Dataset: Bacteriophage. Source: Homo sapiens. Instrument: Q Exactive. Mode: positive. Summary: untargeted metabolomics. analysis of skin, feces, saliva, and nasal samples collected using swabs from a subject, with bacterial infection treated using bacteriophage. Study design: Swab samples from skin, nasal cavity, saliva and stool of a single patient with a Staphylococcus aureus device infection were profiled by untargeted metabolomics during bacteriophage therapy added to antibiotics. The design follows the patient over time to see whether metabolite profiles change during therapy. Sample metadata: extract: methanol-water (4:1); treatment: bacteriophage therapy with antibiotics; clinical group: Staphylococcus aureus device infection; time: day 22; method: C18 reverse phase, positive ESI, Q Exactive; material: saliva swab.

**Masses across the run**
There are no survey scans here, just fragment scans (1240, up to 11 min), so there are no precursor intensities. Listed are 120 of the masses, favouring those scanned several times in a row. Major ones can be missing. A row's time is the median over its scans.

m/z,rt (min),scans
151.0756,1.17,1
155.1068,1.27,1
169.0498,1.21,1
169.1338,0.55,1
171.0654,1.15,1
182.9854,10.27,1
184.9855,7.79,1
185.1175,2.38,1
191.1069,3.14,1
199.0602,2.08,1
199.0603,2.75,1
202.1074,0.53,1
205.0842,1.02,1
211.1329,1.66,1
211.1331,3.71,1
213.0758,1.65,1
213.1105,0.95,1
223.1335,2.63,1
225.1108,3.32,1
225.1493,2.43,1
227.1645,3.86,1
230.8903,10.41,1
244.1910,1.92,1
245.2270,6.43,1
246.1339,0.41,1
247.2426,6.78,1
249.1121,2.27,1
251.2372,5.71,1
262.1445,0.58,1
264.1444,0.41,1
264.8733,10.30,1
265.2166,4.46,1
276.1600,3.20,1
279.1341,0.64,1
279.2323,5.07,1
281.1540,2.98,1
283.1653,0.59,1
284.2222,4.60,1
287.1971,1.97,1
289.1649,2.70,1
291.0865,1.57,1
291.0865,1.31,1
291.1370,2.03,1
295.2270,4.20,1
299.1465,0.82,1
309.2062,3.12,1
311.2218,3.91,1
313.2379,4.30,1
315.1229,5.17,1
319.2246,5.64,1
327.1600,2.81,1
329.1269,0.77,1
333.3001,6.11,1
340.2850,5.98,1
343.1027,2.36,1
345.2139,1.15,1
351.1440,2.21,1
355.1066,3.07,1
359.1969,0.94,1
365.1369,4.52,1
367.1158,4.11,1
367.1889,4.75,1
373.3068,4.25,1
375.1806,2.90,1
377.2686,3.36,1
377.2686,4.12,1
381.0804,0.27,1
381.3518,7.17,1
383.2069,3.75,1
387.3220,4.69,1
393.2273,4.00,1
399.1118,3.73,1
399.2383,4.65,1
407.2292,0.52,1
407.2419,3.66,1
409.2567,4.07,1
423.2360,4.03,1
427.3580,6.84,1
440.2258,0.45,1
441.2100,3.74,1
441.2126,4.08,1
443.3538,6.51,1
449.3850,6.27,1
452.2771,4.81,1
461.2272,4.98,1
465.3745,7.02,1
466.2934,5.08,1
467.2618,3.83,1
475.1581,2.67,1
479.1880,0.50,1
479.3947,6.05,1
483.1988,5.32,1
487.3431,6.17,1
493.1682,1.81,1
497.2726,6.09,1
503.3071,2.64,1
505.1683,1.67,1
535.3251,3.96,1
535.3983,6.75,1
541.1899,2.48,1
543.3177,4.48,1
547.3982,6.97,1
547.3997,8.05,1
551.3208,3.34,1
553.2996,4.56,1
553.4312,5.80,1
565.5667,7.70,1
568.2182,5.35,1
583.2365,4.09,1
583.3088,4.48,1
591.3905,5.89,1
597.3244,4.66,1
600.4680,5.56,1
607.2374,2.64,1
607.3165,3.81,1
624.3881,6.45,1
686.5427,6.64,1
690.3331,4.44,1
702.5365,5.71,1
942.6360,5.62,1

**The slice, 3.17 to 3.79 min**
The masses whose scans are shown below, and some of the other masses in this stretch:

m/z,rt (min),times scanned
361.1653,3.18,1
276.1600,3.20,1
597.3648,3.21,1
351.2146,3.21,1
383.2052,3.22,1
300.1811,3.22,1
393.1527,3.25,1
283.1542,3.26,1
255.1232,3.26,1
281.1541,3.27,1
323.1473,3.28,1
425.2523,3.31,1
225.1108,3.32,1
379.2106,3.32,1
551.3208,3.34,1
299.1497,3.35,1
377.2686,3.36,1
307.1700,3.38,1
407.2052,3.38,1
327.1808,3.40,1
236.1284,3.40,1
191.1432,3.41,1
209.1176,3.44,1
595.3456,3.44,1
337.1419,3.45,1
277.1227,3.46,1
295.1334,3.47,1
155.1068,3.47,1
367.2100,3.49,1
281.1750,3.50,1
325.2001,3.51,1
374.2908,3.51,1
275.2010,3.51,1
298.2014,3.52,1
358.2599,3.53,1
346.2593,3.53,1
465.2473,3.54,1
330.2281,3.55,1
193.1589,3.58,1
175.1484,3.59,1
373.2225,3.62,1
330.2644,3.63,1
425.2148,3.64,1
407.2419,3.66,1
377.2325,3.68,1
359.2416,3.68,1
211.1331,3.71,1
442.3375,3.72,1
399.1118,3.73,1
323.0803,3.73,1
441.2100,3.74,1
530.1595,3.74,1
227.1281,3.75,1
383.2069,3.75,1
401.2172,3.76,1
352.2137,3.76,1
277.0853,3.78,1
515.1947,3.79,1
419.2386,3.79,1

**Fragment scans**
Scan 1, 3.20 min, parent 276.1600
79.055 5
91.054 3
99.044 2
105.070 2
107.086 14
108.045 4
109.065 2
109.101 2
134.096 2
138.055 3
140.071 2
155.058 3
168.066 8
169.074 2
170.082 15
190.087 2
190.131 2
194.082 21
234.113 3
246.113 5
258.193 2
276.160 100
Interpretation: Ion formula C16H22NO3+; adduct and structure open. Confidence 0.90.
Peaks: 276.160 C16H22NO3+ precursor; 246.113 C14H16NO3+; 234.113 C13H16NO3+; 194.082 C10H12NO3+; 190.087 C11H12NO2+; 170.082 C8H12NO3+; 169.074 C8H11NO3+•; 168.066 C8H10NO3+; 155.058 C7H9NO3+•; 140.071 C7H10NO2+; 138.055 C7H8NO2+; 134.096 C9H12N+; 109.101 C8H13+; 109.065 C7H9O+; 108.045 C6H6NO+; 107.086 C8H11+; 105.070 C8H9+; 99.044 C5H7O2+; 91.054 C7H7+; 79.055 C6H7+

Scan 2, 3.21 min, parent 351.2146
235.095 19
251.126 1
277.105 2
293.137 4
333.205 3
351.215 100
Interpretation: C18H32NaO5+; most likely C18H32O5 as [M+Na]+. No structure assigned. Confidence 0.74.
Peaks: 351.215 C18H32NaO5+ precursor; 333.205 C18H30NaO4+; 293.137 C14H22NaO5+; 251.126 C12H20NaO4+; 235.095 C11H16NaO4+

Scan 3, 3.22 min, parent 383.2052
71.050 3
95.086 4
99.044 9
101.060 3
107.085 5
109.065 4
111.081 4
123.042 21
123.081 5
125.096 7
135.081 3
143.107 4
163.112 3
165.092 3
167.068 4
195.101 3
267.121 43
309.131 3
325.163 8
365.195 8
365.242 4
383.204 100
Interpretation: C18H32NaO7+; most likely C18H32O7 as [M+Na]+. No structure assigned. A better scan would help confirm this. Confidence 0.74.
Peaks: 383.204 C18H32NaO7+ precursor; 365.195 C18H30NaO6+; 325.163 C15H26NaO6+; 309.131 C14H22NaO6+; 267.121 C12H20NaO5+; 195.101 C11H15O3+; 167.068 C7H12NaO3+; 165.092 C10H13O2+; 163.112 C11H15O+; 143.107 C8H15O2+; 135.081 C9H11O+; 125.096 C8H13O+; 123.081 C8H11O+; 123.042 C5H8NaO2+; 111.081 C7H11O+; 109.065 C7H9O+; 107.085 C8H11+; 101.060 C5H9O2+; 99.044 C5H7O2+; 95.086 C7H11+; 71.050 C4H7O+

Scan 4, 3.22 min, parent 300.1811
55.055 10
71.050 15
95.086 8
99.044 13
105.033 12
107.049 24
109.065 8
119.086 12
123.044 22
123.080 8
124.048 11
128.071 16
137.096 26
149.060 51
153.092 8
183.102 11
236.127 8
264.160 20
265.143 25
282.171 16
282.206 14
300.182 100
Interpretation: Ion formula C15H26NO5+; adduct and structure open. Confidence 0.99.
Peaks: 300.182 C15H26NO5+ precursor; 282.171 C15H24NO4+; 265.143 C15H21O4+; 264.160 C15H22NO3+; 183.102 C10H15O3+; 153.092 C9H13O2+; 149.060 C9H9O2+; 137.096 C9H13O+; 128.071 C6H10NO2+; 123.080 C8H11O+; 123.044 C7H7O2+; 119.086 C9H11+; 109.065 C7H9O+; 107.049 C7H7O+; 105.033 C7H5O+; 99.044 C5H7O2+; 95.086 C7H11+; 71.050 C4H7O+; 55.055 C4H7+

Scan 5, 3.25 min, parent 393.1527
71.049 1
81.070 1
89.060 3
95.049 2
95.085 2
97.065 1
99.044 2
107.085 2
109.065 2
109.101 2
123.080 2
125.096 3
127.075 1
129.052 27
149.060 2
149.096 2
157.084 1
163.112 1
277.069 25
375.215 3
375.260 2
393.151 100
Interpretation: C18H26NaO8+; most likely C18H26O8 as [M+Na]+. No structure assigned. Confidence 0.81.
Peaks: 393.151 C18H26NaO8+ precursor; 277.069 C12H14NaO6+; 163.112 C11H15O+; 157.084 C6H14NaO3+; 149.096 C10H13O+; 149.060 C9H9O2+; 129.052 C4H10NaO3+; 127.075 C7H11O2+; 125.096 C8H13O+; 123.080 C8H11O+; 109.101 C8H13+; 109.065 C7H9O+; 107.085 C8H11+; 99.044 C5H7O2+; 97.065 C6H9O+; 95.085 C7H11+; 95.049 C6H7O+; 89.060 C4H9O2+; 81.070 C6H9+; 71.049 C4H7O+

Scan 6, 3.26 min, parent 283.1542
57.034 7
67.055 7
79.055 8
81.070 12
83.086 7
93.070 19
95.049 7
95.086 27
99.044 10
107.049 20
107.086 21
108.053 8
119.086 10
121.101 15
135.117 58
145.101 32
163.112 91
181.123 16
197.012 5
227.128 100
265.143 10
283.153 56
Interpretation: Ion formula C15H23O5+; adduct and structure open. Confidence 1.00.
Peaks: 283.153 C15H23O5+ precursor; 265.143 C15H21O4+; 227.128 C12H19O4+; 181.123 C11H17O2+; 163.112 C11H15O+; 145.101 C11H13+; 135.117 C10H15+; 121.101 C9H13+; 119.086 C9H11+; 107.086 C8H11+; 107.049 C7H7O+; 99.044 C5H7O2+; 95.086 C7H11+; 95.049 C6H7O+; 93.070 C7H9+; 83.086 C6H11+; 81.070 C6H9+; 79.055 C6H7+; 67.055 C5H7+; 57.034 C3H5O+

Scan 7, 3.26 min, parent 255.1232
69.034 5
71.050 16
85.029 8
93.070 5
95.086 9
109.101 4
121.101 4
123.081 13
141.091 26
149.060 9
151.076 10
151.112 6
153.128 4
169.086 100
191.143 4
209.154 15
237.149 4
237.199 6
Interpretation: C13H19O5+; most likely C13H18O5 as [M+H]+. No structure assigned. Confidence 0.84.
Peaks: 169.086 C9H13O3+; 153.128 C10H17O+; 151.112 C10H15O+; 151.076 C9H11O2+; 149.060 C9H9O2+; 141.091 C8H13O2+; 123.081 C8H11O+; 121.101 C9H13+; 109.101 C8H13+; 95.086 C7H11+; 93.070 C7H9+; 85.029 C4H5O2+; 71.050 C4H7O+; 69.034 C4H5O+

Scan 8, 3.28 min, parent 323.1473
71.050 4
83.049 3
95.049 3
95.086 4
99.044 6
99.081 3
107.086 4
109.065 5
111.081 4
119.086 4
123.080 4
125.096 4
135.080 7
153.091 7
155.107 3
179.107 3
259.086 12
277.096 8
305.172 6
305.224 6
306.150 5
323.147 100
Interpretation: Ion formula C15H24NaO6+; adduct and structure open. This ion alone may not settle the call. Confidence 0.95.
Peaks: 323.147 C15H24NaO6+ precursor; 179.107 C11H15O2+; 155.107 C9H15O2+; 153.091 C9H13O2+; 135.080 C9H11O+; 125.096 C8H13O+; 123.080 C8H11O+; 119.086 C9H11+; 111.081 C7H11O+; 109.065 C7H9O+; 107.086 C8H11+; 99.081 C6H11O+; 99.044 C5H7O2+; 95.086 C7H11+; 95.049 C6H7O+; 83.049 C5H7O+; 71.050 C4H7O+

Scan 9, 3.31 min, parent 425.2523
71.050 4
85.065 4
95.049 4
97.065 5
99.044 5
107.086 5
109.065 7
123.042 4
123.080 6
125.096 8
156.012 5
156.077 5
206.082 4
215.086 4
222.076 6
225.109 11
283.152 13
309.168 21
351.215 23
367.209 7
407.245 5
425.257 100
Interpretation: Tentative formulas, best first: C19H33N6O5+ 0.12. Small ions: 156.077 C6H10N3O2+, 125.096 C8H13O+, 123.080 C8H11O+, 109.065 C7H9O+, 107.086 C8H11+, 99.044 C5H7O2+, 97.065 C6H9O+, 95.049 C6H7O+, 85.065 C5H9O+, 71.050 C4H7O+.

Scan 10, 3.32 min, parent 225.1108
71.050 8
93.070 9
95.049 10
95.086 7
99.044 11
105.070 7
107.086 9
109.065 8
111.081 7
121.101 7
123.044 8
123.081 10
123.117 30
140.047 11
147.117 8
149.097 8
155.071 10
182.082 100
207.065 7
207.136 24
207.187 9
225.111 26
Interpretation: Ion formula probably C10H18NaO4+. A better scan would help confirm this.

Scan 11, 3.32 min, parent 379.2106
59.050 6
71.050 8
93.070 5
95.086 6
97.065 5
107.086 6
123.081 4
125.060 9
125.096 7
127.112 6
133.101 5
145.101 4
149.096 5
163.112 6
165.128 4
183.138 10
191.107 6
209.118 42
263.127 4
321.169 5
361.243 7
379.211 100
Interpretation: Ion formula probably C21H31O6+. This ion alone may not settle the call. Confidence 0.67.
Peaks: 379.211 C21H31O6+ precursor; 321.169 C18H25O5+; 209.118 C12H17O3+; 191.107 C12H15O2+; 183.138 C11H19O2+; 165.128 C11H17O+; 163.112 C11H15O+; 149.096 C10H13O+; 145.101 C11H13+; 133.101 C10H13+; 127.112 C8H15O+; 125.096 C8H13O+; 125.060 C7H9O2+; 123.081 C8H11O+; 107.086 C8H11+; 97.065 C6H9O+; 95.086 C7H11+; 93.070 C7H9+; 71.050 C4H7O+; 59.050 C3H7O+

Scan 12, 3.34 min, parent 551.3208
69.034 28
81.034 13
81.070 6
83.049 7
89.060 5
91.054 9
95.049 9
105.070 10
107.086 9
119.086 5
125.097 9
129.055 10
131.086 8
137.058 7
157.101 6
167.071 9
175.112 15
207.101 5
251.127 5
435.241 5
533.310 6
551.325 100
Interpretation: Precursor loses H2O to 533.310. Small ions: 157.101 C12H13+, 131.086 C10H11+, 129.055 C6H9O3+, 125.097 C8H13O+, 119.086 C9H11+, 107.086 C8H11+, 105.070 C8H9+, 95.049 C6H7O+, 91.054 C7H7+, 89.060 C4H9O2+, 83.049 C5H7O+, 81.070 C6H9+, 81.034 C5H5O+, 69.034 C4H5O+.

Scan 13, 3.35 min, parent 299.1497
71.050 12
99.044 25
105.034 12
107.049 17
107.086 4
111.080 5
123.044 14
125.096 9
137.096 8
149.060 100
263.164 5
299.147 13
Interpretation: [M+H]+ of C15H22O6; best candidate, uncertain: 2-[2-[2-(2-hydroxyethoxy)ethoxy]ethoxy]ethyl benzoate, O=C(OCCOCCOCCOCCO)c1ccccc1. Confidence 0.62.
Peaks: 299.147 C15H23O6+ precursor; 149.060 C9H9O2+; 137.096 C9H13O+; 125.096 C8H13O+; 123.044 C7H7O2+; 111.080 C7H11O+; 107.086 C8H11+; 107.049 C7H7O+; 105.034 C7H5O+; 99.044 C5H7O2+; 71.050 C4H7O+
Possible structures for C15H22O6 [M+H]+ (probability): 2-[2-[2-(2-hydroxyethoxy)ethoxy]ethoxy]ethyl benzoate, O=C(OCCOCCOCCOCCO)c1ccccc1: 0.62; something else: 0.38

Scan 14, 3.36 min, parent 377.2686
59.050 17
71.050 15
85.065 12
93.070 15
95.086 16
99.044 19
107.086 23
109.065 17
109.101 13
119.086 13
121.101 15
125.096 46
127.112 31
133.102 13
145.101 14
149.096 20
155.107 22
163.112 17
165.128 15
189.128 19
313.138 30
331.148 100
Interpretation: Small ions: 165.128 C11H17O+, 163.112 C11H15O+, 155.107 C9H15O2+, 149.096 C10H13O+, 145.101 C11H13+, 133.102 C10H13+, 127.112 C8H15O+, 125.096 C8H13O+, 121.101 C9H13+, 119.086 C9H11+, 109.101 C8H13+, 109.065 C7H9O+, 107.086 C8H11+, 99.044 C5H7O2+, 95.086 C7H11+, 93.070 C7H9+, 85.065 C5H9O+, 71.050 C4H7O+, 59.050 C3H7O+.

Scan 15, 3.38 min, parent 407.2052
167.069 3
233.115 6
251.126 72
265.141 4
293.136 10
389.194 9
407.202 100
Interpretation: Tentative formulas, best first: C20H32NaO7+ 0.50. If right, neutral C20H32O7, [M+Na]+. Under C20H32NaO7+: fragments: 389.194 C20H30NaO6+, 293.136 C14H22NaO5+, 265.141 C13H22NaO4+, 251.126 C12H20NaO4+, 233.115 C12H18NaO3+, 167.069 C7H12NaO3+. Precursor loses H2O to 389.194.

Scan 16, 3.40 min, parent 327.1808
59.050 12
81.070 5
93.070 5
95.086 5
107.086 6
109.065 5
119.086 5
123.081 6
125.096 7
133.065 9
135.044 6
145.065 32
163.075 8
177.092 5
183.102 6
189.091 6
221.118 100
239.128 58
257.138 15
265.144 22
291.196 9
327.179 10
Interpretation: C17H27O6+; most likely C17H26O6 as [M+H]+. No structure assigned. Confidence 0.81.
Peaks: 327.179 C17H27O6+ precursor; 265.144 C15H21O4+; 257.138 C13H21O5+; 239.128 C13H19O4+; 221.118 C13H17O3+; 183.102 C10H15O3+; 177.092 C11H13O2+; 163.075 C10H11O2+; 145.065 C10H9O+; 135.044 C8H7O2+; 133.065 C9H9O+; 125.096 C8H13O+; 123.081 C8H11O+; 119.086 C9H11+; 109.065 C7H9O+; 107.086 C8H11+; 95.086 C7H11+; 93.070 C7H9+; 81.070 C6H9+; 59.050 C3H7O+

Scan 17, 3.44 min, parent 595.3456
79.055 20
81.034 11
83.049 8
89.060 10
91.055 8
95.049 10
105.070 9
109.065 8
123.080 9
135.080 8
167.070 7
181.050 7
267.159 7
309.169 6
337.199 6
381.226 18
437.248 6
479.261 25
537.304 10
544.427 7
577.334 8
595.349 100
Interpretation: Ion formula probably C30H52NaO10+. Confidence 0.56.
Peaks: 595.349 C30H52NaO10+ precursor; 577.334 C30H50NaO9+; 537.304 C27H46NaO9+; 479.261 C24H40NaO8+; 381.226 C19H34NaO6+; 337.199 C17H30NaO5+; 309.169 C17H25O5+; 267.159 C15H23O4+; 181.050 C9H9O4+; 167.070 C9H11O3+; 135.080 C9H11O+; 123.080 C8H11O+; 109.065 C7H9O+; 105.070 C8H9+; 95.049 C6H7O+; 91.055 C7H7+; 89.060 C4H9O2+; 83.049 C5H7O+; 81.034 C5H5O+; 79.055 C6H7+
Possible structures for C30H52O10 [M+Na]+ (probability): C=C(C(CC(O)C(C)(C)O)OCC(C)C)C1C(O)C(OC(=O)C(C)=CC)C(C)(O)C(OC(C)=O)C1OCC(C)C: 0.21; C=C(C(O)CC(OCC(C)C)C(C)(C)O)C1C(O)C(OC(=O)C(C)=CC)C(C)(O)C(OC(C)=O)C1OCC(C)C: 0.05; something else: 0.74

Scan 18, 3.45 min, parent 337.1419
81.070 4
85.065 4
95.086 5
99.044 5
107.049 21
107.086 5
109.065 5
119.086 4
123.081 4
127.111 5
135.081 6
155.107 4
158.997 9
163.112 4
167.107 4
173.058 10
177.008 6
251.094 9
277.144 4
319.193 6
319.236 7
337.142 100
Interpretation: [M+Na]+ of C19H22O4; probably Platyphyllonol, O=C(CCc1ccc(O)cc1)CC(O)CCc1ccc(O)cc1 or a near isomer. Confidence 0.76.
Peaks: 337.142 C19H22NaO4+ precursor; 277.144 C16H21O4+; 173.058 C9H10NaO2+; 167.107 C10H15O2+; 163.112 C11H15O+; 155.107 C9H15O2+; 135.081 C9H11O+; 127.111 C8H15O+; 123.081 C8H11O+; 119.086 C9H11+; 109.065 C7H9O+; 107.086 C8H11+; 107.049 C7H7O+; 99.044 C5H7O2+; 95.086 C7H11+; 85.065 C5H9O+; 81.070 C6H9+
Possible structures for C19H22O4 [M+Na]+ (probability): Platyphyllonol, O=C(CCc1ccc(O)cc1)CC(O)CCc1ccc(O)cc1: 0.46; something else: 0.54

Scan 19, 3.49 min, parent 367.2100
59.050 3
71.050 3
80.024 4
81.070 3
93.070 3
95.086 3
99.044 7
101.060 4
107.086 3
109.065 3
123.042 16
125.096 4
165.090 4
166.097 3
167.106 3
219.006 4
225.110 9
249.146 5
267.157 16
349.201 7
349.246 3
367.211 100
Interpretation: Ion formula probably C18H32NaO6+. This ion alone may not settle the call. Confidence 0.86.
Peaks: 367.211 C18H32NaO6+ precursor; 267.157 C13H24NaO4+; 249.146 C13H22NaO3+; 225.110 C10H18NaO4+; 167.106 C10H15O2+; 125.096 C8H13O+; 123.042 C5H8NaO2+; 109.065 C7H9O+; 107.086 C8H11+; 101.060 C5H9O2+; 99.044 C5H7O2+; 95.086 C7H11+; 93.070 C7H9+; 81.070 C6H9+; 71.050 C4H7O+; 59.050 C3H7O+

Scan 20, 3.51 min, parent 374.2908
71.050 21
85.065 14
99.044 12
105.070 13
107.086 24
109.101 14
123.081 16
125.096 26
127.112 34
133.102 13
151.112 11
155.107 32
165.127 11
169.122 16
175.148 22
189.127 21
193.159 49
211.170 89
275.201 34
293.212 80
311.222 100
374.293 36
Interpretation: Ion formula probably C20H40NO5+. The call may need more than this one scan. Confidence 0.56.
Peaks: 374.293 C20H40NO5+ precursor; 311.222 C18H31O4+; 293.212 C18H29O3+; 275.201 C18H27O2+; 211.170 C13H23O2+; 193.159 C13H21O+; 189.127 C13H17O+; 175.148 C13H19+; 169.122 C10H17O2+; 165.127 C11H17O+; 155.107 C9H15O2+; 151.112 C10H15O+; 133.102 C10H13+; 127.112 C8H15O+; 125.096 C8H13O+; 123.081 C8H11O+; 109.101 C8H13+; 107.086 C8H11+; 105.070 C8H9+; 99.044 C5H7O2+; 85.065 C5H9O+; 71.050 C4H7O+

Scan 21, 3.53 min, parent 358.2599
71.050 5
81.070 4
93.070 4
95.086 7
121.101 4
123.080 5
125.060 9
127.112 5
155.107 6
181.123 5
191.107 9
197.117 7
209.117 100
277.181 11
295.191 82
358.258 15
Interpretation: Tentative formulas, best first: C19H36NO5+ 0.46. Small ions: 155.107 C9H15O2+, 127.112 C8H15O+, 125.060 C7H9O2+, 95.086 C7H11+.

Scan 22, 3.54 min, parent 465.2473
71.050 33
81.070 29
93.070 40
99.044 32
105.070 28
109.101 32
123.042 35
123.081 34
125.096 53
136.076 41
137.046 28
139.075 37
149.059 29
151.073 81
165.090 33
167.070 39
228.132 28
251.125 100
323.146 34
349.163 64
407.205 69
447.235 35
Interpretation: Ion formula probably C23H38NaO8+. A better scan would help confirm this. Confidence 0.71.
Peaks: 447.235 C23H36NaO7+; 407.205 C20H32NaO7+; 349.163 C17H26NaO6+; 251.125 C12H20NaO4+; 167.070 C9H11O3+; 151.073 C7H12NaO2+; 149.059 C9H9O2+; 139.075 C8H11O2+; 125.096 C8H13O+; 123.081 C8H11O+; 123.042 C5H8NaO2+; 109.101 C8H13+; 105.070 C8H9+; 99.044 C5H7O2+; 93.070 C7H9+; 81.070 C6H9+; 71.050 C4H7O+

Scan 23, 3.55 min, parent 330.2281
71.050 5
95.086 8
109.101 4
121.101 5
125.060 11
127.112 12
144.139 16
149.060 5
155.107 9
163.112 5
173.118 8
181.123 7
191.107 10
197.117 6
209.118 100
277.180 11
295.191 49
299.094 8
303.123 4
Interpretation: C17H32NO5+; most likely C17H28O5 as [M+NH4]+. No structure assigned. Some main peaks are unassigned, so the spectrum may be mixed.

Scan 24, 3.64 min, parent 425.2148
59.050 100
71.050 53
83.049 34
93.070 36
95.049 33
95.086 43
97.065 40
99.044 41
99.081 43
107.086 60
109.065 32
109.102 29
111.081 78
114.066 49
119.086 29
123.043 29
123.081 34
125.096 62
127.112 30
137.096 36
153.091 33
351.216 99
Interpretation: Tentative formulas, best first: C26H33O3S+ 0.34; C18H29N6O6+ 0.21. Small ions: 137.096 C9H13O+, 127.112 C8H15O+, 125.096 C8H13O+, 123.081 C8H11O+, 119.086 C9H11+, 114.066 C4H8N3O+, 111.081 C7H11O+, 109.102 C8H13+, 109.065 C7H9O+, 107.086 C8H11+, 99.081 C6H11O+, 99.044 C5H7O2+, 97.065 C6H9O+, 95.086 C7H11+, 95.049 C6H7O+, 93.070 C7H9+, 83.049 C5H7O+, 71.050 C4H7O+, 59.050 C3H7O+.

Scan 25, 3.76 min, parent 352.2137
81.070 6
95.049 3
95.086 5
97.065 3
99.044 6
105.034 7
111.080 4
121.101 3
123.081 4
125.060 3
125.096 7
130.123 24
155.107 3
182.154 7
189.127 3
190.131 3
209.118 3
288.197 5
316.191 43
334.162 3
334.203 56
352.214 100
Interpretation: Tentative formulas, best first: C19H30NO5+ 0.79. If right, neutral C19H29NO5, [M+H]+. Under C19H30NO5+: assigned ions: 334.203 C19H28NO4+, 316.191 C19H26NO3+, 288.197 C18H26NO2+, 209.118 C12H17O3+, 189.127 C13H17O+, 182.154 C11H20NO+, 155.107 C9H15O2+, 130.123 C7H16NO+, 125.096 C8H13O+, 125.060 C7H9O2+, 123.081 C8H11O+, 121.101 C9H13+, 111.080 C7H11O+, 105.034 C7H5O+, 99.044 C5H7O2+, 97.065 C6H9O+, 95.086 C7H11+, 95.049 C6H7O+, 81.070 C6H9+. Precursor loses H2O to 334.203.

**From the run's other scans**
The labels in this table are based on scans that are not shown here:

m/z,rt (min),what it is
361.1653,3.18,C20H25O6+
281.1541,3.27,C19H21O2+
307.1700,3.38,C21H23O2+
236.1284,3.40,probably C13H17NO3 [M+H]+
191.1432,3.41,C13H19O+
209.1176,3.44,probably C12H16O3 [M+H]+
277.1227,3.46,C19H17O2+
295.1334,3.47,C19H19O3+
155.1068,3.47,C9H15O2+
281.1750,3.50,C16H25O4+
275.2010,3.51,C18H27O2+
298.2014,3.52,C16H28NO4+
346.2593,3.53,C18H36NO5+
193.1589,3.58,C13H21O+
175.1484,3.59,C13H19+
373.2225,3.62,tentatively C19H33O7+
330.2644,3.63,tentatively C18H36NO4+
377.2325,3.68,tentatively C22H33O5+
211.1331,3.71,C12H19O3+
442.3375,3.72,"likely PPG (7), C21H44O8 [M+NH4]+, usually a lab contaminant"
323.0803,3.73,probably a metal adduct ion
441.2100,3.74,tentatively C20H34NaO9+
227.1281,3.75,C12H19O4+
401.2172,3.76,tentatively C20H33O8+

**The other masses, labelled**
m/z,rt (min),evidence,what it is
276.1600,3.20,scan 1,C16H22NO3+
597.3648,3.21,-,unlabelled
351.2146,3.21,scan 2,probably C18H32O5 [M+Na]+
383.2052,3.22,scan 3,probably C18H32O7 [M+Na]+
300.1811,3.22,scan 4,C15H26NO5+
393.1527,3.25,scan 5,probably C18H26O8 [M+Na]+
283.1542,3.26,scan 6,C15H23O5+
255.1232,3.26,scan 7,probably C13H18O5 [M+H]+
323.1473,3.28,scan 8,probably C15H24NaO6+
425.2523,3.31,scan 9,unlabelled
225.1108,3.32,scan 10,tentatively C10H18NaO4+
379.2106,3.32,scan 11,tentatively C21H31O6+
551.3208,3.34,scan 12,unlabelled
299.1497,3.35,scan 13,"tentatively 2-[2-[2-(2-hydroxyethoxy)ethoxy]ethoxy]ethyl benzoate, C15H22O6 [M+H]+, usually a lab contaminant"
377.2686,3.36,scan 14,unlabelled
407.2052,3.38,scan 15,unlabelled
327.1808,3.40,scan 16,probably C17H26O6 [M+H]+
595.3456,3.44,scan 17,tentatively C30H52NaO10+
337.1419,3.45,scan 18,"likely Platyphyllonol or an isomer, C19H22O4 [M+Na]+"
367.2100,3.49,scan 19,tentatively C18H32NaO6+
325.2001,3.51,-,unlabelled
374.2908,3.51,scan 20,tentatively C20H40NO5+
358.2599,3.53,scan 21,unlabelled
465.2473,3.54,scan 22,tentatively C23H38NaO8+
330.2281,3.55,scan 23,probably C17H28O5 [M+NH4]+ (the spectrum may be mixed)
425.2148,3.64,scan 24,unlabelled
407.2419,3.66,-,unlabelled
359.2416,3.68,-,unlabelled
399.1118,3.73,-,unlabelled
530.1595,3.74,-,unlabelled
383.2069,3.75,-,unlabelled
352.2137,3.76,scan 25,unlabelled
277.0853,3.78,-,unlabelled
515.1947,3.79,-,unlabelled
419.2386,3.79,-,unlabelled